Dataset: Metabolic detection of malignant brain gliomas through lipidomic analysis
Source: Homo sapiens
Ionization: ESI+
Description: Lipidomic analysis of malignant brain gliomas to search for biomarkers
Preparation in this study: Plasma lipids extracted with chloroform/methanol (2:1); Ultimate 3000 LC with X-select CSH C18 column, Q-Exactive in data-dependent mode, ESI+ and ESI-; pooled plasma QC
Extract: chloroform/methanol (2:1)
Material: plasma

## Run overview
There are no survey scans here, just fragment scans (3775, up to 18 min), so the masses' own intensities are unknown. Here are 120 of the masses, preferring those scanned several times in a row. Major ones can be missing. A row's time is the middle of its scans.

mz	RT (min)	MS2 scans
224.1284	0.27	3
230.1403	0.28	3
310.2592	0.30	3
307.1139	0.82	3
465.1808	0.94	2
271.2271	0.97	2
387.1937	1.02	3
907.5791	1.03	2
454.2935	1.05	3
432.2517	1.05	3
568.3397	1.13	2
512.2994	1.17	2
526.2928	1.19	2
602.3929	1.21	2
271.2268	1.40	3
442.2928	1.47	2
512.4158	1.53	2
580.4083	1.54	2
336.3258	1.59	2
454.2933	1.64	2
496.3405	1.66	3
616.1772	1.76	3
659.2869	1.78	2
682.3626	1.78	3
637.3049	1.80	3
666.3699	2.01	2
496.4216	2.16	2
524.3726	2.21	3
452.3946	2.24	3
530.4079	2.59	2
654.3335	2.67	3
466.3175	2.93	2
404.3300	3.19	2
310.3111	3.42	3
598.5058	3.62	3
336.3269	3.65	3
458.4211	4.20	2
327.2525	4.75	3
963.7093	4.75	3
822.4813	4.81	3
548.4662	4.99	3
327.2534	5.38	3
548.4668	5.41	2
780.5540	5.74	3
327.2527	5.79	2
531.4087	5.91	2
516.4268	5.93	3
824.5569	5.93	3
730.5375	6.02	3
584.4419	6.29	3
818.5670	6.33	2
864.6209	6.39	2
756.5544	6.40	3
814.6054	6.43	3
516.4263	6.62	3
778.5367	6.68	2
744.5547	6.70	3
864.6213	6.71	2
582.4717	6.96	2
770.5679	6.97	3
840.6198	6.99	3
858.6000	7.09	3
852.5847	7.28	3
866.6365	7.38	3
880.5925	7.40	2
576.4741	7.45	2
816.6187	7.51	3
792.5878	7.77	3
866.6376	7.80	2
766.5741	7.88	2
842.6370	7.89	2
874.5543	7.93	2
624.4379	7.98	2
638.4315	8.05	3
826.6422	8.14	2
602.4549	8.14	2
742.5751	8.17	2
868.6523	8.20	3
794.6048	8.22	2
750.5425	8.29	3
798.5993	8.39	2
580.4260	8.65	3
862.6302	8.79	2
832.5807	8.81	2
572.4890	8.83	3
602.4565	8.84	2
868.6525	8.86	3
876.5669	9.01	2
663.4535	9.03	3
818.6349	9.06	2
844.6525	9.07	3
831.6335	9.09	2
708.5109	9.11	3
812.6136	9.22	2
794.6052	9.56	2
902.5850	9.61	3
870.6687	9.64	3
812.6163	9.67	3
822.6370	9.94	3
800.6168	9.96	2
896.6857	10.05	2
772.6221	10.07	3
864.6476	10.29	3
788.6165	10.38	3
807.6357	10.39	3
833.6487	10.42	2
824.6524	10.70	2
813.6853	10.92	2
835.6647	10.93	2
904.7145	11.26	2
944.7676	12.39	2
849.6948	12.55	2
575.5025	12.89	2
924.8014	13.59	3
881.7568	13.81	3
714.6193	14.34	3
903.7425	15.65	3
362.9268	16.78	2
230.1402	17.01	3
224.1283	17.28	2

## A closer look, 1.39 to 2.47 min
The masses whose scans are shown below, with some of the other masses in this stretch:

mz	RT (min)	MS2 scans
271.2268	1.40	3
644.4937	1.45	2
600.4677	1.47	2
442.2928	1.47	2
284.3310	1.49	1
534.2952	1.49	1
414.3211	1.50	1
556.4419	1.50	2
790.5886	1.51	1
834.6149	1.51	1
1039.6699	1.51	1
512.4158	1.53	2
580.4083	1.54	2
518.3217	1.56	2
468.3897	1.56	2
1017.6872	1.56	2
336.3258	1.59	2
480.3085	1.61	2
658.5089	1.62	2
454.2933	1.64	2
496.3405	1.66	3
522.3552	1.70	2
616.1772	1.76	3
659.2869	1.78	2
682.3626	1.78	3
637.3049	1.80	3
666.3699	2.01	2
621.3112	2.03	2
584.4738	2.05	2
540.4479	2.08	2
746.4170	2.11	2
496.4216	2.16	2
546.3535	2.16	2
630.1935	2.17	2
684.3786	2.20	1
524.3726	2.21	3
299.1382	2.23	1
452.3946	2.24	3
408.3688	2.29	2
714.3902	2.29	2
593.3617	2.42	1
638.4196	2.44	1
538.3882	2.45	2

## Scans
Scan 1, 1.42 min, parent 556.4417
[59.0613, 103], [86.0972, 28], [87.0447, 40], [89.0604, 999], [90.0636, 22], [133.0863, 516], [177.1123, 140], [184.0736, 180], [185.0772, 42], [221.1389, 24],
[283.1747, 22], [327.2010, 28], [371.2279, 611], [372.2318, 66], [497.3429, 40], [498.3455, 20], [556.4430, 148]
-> [M+NH4]+ of C28H58O9; probably Octaethylene glycol monododecyl ether, CCCCCCCCCCCCOCCOCCOCCOCCOCCOCCOCCOCCO or a near isomer. Likely class: Organooxygen compounds.
Peak assignments: 556.4430 C28H62NO9+ precursor; 371.2279 C16H35O9+ (loss of C12H27N); 177.1123 C8H17O4+; 133.0863 C6H13O3+; 89.0604 C4H9O2+

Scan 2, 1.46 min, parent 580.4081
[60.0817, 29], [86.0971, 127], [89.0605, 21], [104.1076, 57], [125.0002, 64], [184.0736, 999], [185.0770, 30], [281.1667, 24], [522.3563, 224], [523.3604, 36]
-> Ion formula probably C28H59N3O7P+.
Peak assignments: 522.3563 C26H53NO7P+ (loss of C2H6N2); 125.0002 C2H6O4P+; 104.1076 C5H14NO+; 86.0971 C5H12N+

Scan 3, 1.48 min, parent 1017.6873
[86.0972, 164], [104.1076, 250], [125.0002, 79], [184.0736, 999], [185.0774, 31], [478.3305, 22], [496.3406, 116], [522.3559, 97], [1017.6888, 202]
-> Low-mass fragments fit 104.1076 C5H14NO+, 86.0972 C5H12N+. Commonly read as 104.1076 (choline), though other structures fit.

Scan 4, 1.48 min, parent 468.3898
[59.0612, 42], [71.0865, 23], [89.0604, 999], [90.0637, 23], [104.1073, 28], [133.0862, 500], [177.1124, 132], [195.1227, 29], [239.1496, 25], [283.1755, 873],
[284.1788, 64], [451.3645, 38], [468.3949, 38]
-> Likely formula C24H50O7 ([M+NH4]+, ion C24H54NO7+). Likely class: Organooxygen compounds.
Ranked candidates for C24H50O7 [M+NH4]+: Hexaethylene glycol monododecyl ether, CCCCCCCCCCCCOCCOCCOCCOCCOCCOCCO 38%; CCCCCCCCCCC(C)OCCOCCOCCOCCOCCOCCO (in silico) 5%; none of these 57%
Peak assignments: 468.3949 C24H54NO7+ precursor; 283.1755 C12H27O7+ (loss of C12H27N)

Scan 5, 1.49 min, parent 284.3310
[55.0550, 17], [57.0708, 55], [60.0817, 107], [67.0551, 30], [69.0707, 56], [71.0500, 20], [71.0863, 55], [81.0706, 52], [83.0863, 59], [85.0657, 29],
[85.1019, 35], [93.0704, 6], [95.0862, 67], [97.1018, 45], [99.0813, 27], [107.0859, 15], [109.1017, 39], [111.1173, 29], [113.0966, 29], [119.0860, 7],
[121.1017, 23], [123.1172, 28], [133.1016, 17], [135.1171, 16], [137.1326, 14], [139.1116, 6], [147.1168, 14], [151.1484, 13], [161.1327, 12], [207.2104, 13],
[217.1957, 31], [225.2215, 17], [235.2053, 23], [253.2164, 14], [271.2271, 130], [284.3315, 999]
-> The ion is C19H42N+.

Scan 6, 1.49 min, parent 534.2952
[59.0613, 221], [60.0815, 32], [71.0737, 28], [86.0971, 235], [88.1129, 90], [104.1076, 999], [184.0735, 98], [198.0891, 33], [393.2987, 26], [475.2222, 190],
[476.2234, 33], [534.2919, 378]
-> Likely the lipid LPC 16:0 (C24H50NO7P, [M+K]+).
Peak assignments: 534.2919 C24H50KNO7P+ precursor; 475.2222 C21H41KO7P+ (loss of C3H9N); 104.1076 C5H14NO+; 88.1129 C5H14N+; 86.0971 C5H12N+

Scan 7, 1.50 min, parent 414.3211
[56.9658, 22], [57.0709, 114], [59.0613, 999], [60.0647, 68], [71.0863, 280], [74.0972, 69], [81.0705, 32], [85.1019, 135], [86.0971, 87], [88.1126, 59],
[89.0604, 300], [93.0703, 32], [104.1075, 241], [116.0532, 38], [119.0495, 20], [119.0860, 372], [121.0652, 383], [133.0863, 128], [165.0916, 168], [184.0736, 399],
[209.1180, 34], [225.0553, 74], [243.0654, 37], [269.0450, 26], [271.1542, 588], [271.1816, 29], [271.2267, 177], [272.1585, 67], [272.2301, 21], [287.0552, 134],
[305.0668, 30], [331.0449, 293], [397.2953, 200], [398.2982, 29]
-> Losses from the precursor: NH3 to 397.2953. Low-mass fragments fit 119.0860 C9H11+, 104.1075 C5H14NO+, 89.0604 C4H9O2+, 88.1126 C5H14N+, 86.0971 C5H12N+, 85.1019 C6H13+, 74.0972 C4H12N+, 71.0863 C5H11+, 59.0613 C2H7N2+, 57.0709 C4H9+. Commonly read as 104.1075 (choline), 89.0604 (polyethylene glycol unit), though other structures fit.

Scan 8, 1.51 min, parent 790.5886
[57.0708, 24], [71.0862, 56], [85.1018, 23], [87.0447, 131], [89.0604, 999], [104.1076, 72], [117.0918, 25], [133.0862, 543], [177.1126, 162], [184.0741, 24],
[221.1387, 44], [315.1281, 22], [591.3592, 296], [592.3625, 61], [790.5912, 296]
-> Likely formula C39H80O14 ([M+NH4]+, ion C39H84NO14+). Likely class: Organooxygen compounds.
Peak assignments: 790.5912 C39H84NO14+ precursor; 591.3592 C26H55O14+ (loss of C13H29N); 221.1387 C10H21O5+; 177.1126 C8H17O4+; 133.0862 C6H13O3+; 89.0604 C4H9O2+; 87.0447 C4H7O2+; 71.0862 C5H11+

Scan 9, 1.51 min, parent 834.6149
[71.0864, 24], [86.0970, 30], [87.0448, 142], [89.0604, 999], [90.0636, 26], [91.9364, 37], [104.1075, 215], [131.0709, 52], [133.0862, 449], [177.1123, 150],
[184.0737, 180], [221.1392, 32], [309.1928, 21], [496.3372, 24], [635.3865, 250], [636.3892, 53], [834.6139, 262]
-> Ion formula probably C41H88NO15+. A better scan would help confirm this.
Peak assignments: 834.6139 C41H88NO15+ precursor; 635.3865 C28H59O15+ (loss of C13H29N); 177.1123 C8H17O4+; 133.0862 C6H13O3+; 131.0709 C6H11O3+; 89.0604 C4H9O2+; 87.0448 C4H7O2+

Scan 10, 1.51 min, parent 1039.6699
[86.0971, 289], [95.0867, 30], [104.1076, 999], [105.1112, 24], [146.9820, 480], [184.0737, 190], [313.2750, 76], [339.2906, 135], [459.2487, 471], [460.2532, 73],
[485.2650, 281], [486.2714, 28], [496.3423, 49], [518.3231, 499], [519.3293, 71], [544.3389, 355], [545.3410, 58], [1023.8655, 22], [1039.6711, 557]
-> Likely the lipid LPC 18:2 (C26H50NO7P, [2M+H]+). Another ion of the same compound would help confirm this.
Peak assignments: 1039.6711 C52H101N2O14P2+ precursor; 339.2906 C21H39O3+; 313.2750 C19H37O3+; 184.0737 C5H15NO4P+; 104.1076 C5H14NO+; 86.0971 C5H12N+

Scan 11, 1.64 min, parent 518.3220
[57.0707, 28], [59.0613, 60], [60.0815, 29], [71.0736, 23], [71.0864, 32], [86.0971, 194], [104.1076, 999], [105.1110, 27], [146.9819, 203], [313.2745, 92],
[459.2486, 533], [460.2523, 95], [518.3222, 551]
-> Appears at about the same time as scan 6, and the two masses fit one molecule, C24H50NO7P, as [M+K]+ there and [M+Na]+ here. LPC 16:0, C24H50NO7P, [M+Na]+ (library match). (lysophosphatidylcholine).
Peak assignments: 518.3222 C24H50NNaO7P+ precursor; 459.2486 C21H41NaO7P+ (loss of C3H9N); 313.2745 C19H37O3+; 146.9819 C2H5NaO4P+; 104.1076 C5H14NO+; 86.0971 C5H12N+; 71.0864 C5H11+; 60.0815 C3H10N+; 57.0707 C4H9+

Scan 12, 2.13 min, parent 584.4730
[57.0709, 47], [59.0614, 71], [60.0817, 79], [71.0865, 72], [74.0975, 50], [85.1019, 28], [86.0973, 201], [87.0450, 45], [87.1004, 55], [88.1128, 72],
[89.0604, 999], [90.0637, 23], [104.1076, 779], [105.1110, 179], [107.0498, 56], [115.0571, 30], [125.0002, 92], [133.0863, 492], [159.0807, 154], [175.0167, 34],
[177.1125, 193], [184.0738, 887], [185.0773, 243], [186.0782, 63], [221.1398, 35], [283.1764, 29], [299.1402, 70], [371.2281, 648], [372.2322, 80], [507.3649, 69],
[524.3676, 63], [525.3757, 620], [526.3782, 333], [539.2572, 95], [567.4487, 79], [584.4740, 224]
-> Low-mass fragments fit 104.1076 C5H14NO+, 89.0604 C4H9O2+, 88.1128 C5H14N+, 86.0973 C5H12N+, 71.0865 C5H11+, 60.0817 C3H10N+, 59.0614 C2H7N2+. Commonly read as 104.1076 (choline), 89.0604 (polyethylene glycol unit), though other structures fit.

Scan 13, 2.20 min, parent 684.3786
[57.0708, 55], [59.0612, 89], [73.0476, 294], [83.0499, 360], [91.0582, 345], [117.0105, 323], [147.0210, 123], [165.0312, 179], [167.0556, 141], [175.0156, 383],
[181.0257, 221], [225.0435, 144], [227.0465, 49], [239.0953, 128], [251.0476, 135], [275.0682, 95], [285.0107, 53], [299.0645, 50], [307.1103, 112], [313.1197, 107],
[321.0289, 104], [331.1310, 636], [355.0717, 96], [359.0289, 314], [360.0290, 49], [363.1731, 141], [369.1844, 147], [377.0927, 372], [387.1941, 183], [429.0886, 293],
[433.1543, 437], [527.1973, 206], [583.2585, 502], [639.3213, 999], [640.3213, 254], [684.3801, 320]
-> Losses from the precursor: C2H7N to 639.3213. Low-mass fragments fit 83.0499 C5H7O+, 59.0612 C2H7N2+, 57.0708 C4H9+.

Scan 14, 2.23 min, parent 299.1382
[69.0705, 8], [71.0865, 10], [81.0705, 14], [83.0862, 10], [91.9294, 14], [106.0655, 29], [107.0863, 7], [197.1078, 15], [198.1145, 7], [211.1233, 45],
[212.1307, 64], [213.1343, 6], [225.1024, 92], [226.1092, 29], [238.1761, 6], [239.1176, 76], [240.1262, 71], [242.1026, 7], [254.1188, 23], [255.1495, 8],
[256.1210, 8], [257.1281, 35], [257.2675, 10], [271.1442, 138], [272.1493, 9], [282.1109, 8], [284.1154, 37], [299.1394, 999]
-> Likely formula C17H18N2O3 ([M+H]+, ion C17H19N2O3+).
Peak assignments: 299.1394 C17H19N2O3+ precursor; 284.1154 C16H16N2O3+•; 271.1442 C16H19N2O2+ (loss of CO); 257.1281 C15H17N2O2+ (loss of C2H2O); 255.1495 C16H19N2O+ (loss of CO2); 254.1188 C16H16NO2+ (loss of CH3NO); 240.1262 C15H16N2O+•; 239.1176 C15H15N2O+ (loss of C2H4O2); 225.1024 C14H13N2O+ (loss of C3H6O2); 212.1307 C14H16N2+•; 211.1233 C14H15N2+ (loss of C3H4O3); 197.1078 C13H13N2+ (loss of C4H6O3); 107.0863 C8H11+ (loss of C9H8N2O3); 106.0655 C7H8N+ (loss of C10H11NO3); 83.0862 C6H11+; 81.0705 C6H9+; 71.0865 C5H11+; 69.0705 C5H9+

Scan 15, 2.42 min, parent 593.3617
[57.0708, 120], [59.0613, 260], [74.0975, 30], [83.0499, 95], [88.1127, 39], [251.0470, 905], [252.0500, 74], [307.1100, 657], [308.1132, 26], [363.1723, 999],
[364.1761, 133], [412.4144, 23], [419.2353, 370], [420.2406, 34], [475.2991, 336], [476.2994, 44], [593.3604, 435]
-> Low-mass fragments fit 83.0499 C5H7O+, 59.0613 C2H7N2+, 57.0708 C4H9+.

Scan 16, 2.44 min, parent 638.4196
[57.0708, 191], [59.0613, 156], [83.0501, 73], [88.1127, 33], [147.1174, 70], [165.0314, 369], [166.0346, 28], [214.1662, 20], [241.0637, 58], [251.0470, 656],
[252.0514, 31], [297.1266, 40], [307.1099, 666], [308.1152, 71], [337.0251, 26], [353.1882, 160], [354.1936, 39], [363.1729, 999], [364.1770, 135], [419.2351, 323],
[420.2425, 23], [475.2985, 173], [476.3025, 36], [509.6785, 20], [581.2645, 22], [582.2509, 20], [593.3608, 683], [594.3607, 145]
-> Formula candidates: C35H61NO7P+ 0.57. If right, neutral C35H60NO7P, [M+H]+. Under C35H61NO7P+: fragments: 594.3607 C32H53NO7P+, 593.3608 C33H54O7P+, 475.2985 C28H44O4P+, 419.2351 C24H36O4P+, 363.1729 C20H28O4P+, 353.1882 C19H30O4P+, 307.1099 C16H20O4P+, 251.0470 C12H12O4P+, 241.0637 C11H14O4P+, 165.0314 C5H10O4P+, 147.1174 C11H15+, 83.0501 C5H7O+, 57.0708 C4H9+.

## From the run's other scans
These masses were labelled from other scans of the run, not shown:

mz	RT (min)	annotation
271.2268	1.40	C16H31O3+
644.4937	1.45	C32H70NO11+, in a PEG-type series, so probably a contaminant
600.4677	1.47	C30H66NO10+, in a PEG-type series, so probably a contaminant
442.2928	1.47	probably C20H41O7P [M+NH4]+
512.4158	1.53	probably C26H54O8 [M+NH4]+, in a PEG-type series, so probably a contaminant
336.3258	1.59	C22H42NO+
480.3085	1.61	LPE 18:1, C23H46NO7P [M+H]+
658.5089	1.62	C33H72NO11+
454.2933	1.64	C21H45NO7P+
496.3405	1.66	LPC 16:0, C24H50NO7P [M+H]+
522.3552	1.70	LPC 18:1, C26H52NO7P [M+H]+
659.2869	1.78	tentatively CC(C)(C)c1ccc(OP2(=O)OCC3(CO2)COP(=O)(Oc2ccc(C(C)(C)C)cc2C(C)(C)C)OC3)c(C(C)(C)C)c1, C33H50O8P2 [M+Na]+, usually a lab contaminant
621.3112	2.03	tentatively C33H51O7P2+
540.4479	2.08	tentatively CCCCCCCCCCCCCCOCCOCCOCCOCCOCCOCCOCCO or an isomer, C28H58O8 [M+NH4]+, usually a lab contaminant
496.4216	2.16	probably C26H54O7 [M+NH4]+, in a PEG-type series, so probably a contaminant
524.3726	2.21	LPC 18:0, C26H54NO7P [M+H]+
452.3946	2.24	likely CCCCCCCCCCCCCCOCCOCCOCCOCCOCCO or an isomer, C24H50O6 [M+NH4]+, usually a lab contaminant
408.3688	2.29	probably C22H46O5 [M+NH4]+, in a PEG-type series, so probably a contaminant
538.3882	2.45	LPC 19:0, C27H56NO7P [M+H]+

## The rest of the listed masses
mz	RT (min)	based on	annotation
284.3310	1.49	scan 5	probably C19H42N+
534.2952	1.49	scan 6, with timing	probably [M+K]+ of the molecule that gives 518.3217 (putatively LPC 16:0)
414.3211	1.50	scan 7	no label
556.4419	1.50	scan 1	likely Octaethylene glycol monododecyl ether or an isomer, C28H58O9 [M+NH4]+, usually a lab contaminant
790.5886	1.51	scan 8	probably C39H80O14 [M+NH4]+
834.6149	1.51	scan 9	tentatively C41H88NO15+
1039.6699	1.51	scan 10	likely LPC 18:2, C26H50NO7P [2M+H]+
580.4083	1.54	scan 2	tentatively C28H59N3O7P+
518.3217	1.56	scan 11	putatively LPC 16:0, C24H50NO7P [M+Na]+
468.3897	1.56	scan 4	probably C24H50O7 [M+NH4]+, in a PEG-type series, so probably a contaminant
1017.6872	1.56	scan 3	no label
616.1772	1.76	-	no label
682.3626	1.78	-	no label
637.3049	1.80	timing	probably [M+H]+ of the molecule that gives 659.2869 (C33H50O8P2), usually a lab contaminant
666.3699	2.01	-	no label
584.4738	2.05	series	probably an ethoxylated polymer, in a series 44.026 Da apart in neutral mass
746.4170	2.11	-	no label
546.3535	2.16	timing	probably [M+Na]+ of the molecule that gives 524.3726 (LPC 18:0)
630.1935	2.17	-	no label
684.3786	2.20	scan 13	no label
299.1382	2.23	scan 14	probably C17H18N2O3 [M+H]+
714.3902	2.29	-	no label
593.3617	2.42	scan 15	no label
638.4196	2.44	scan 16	no label

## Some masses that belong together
- At 1.56 min, 2 masses probably come from one molecule, putatively LPC 16:0 (C24H50NO7P): 518.3217 [M+Na]+ and 534.2952 [M+K]+.
- At 1.78 min, 2 masses probably come from one molecule, tentatively CC(C)(C)c1ccc(OP2(=O)OCC3(CO2)COP(=O)(Oc2ccc(C(C)(C)C)cc2C(C)(C)C)OC3)c(C(C)(C)C)c1 (C33H50O8P2), usually a lab contaminant: 659.2869 [M+Na]+ and 637.3049 [M+H]+.
- At 2.21 min, 2 masses probably come from one molecule, LPC 18:0 (C26H54NO7P): 524.3726 [M+H]+ and 546.3535 [M+Na]+.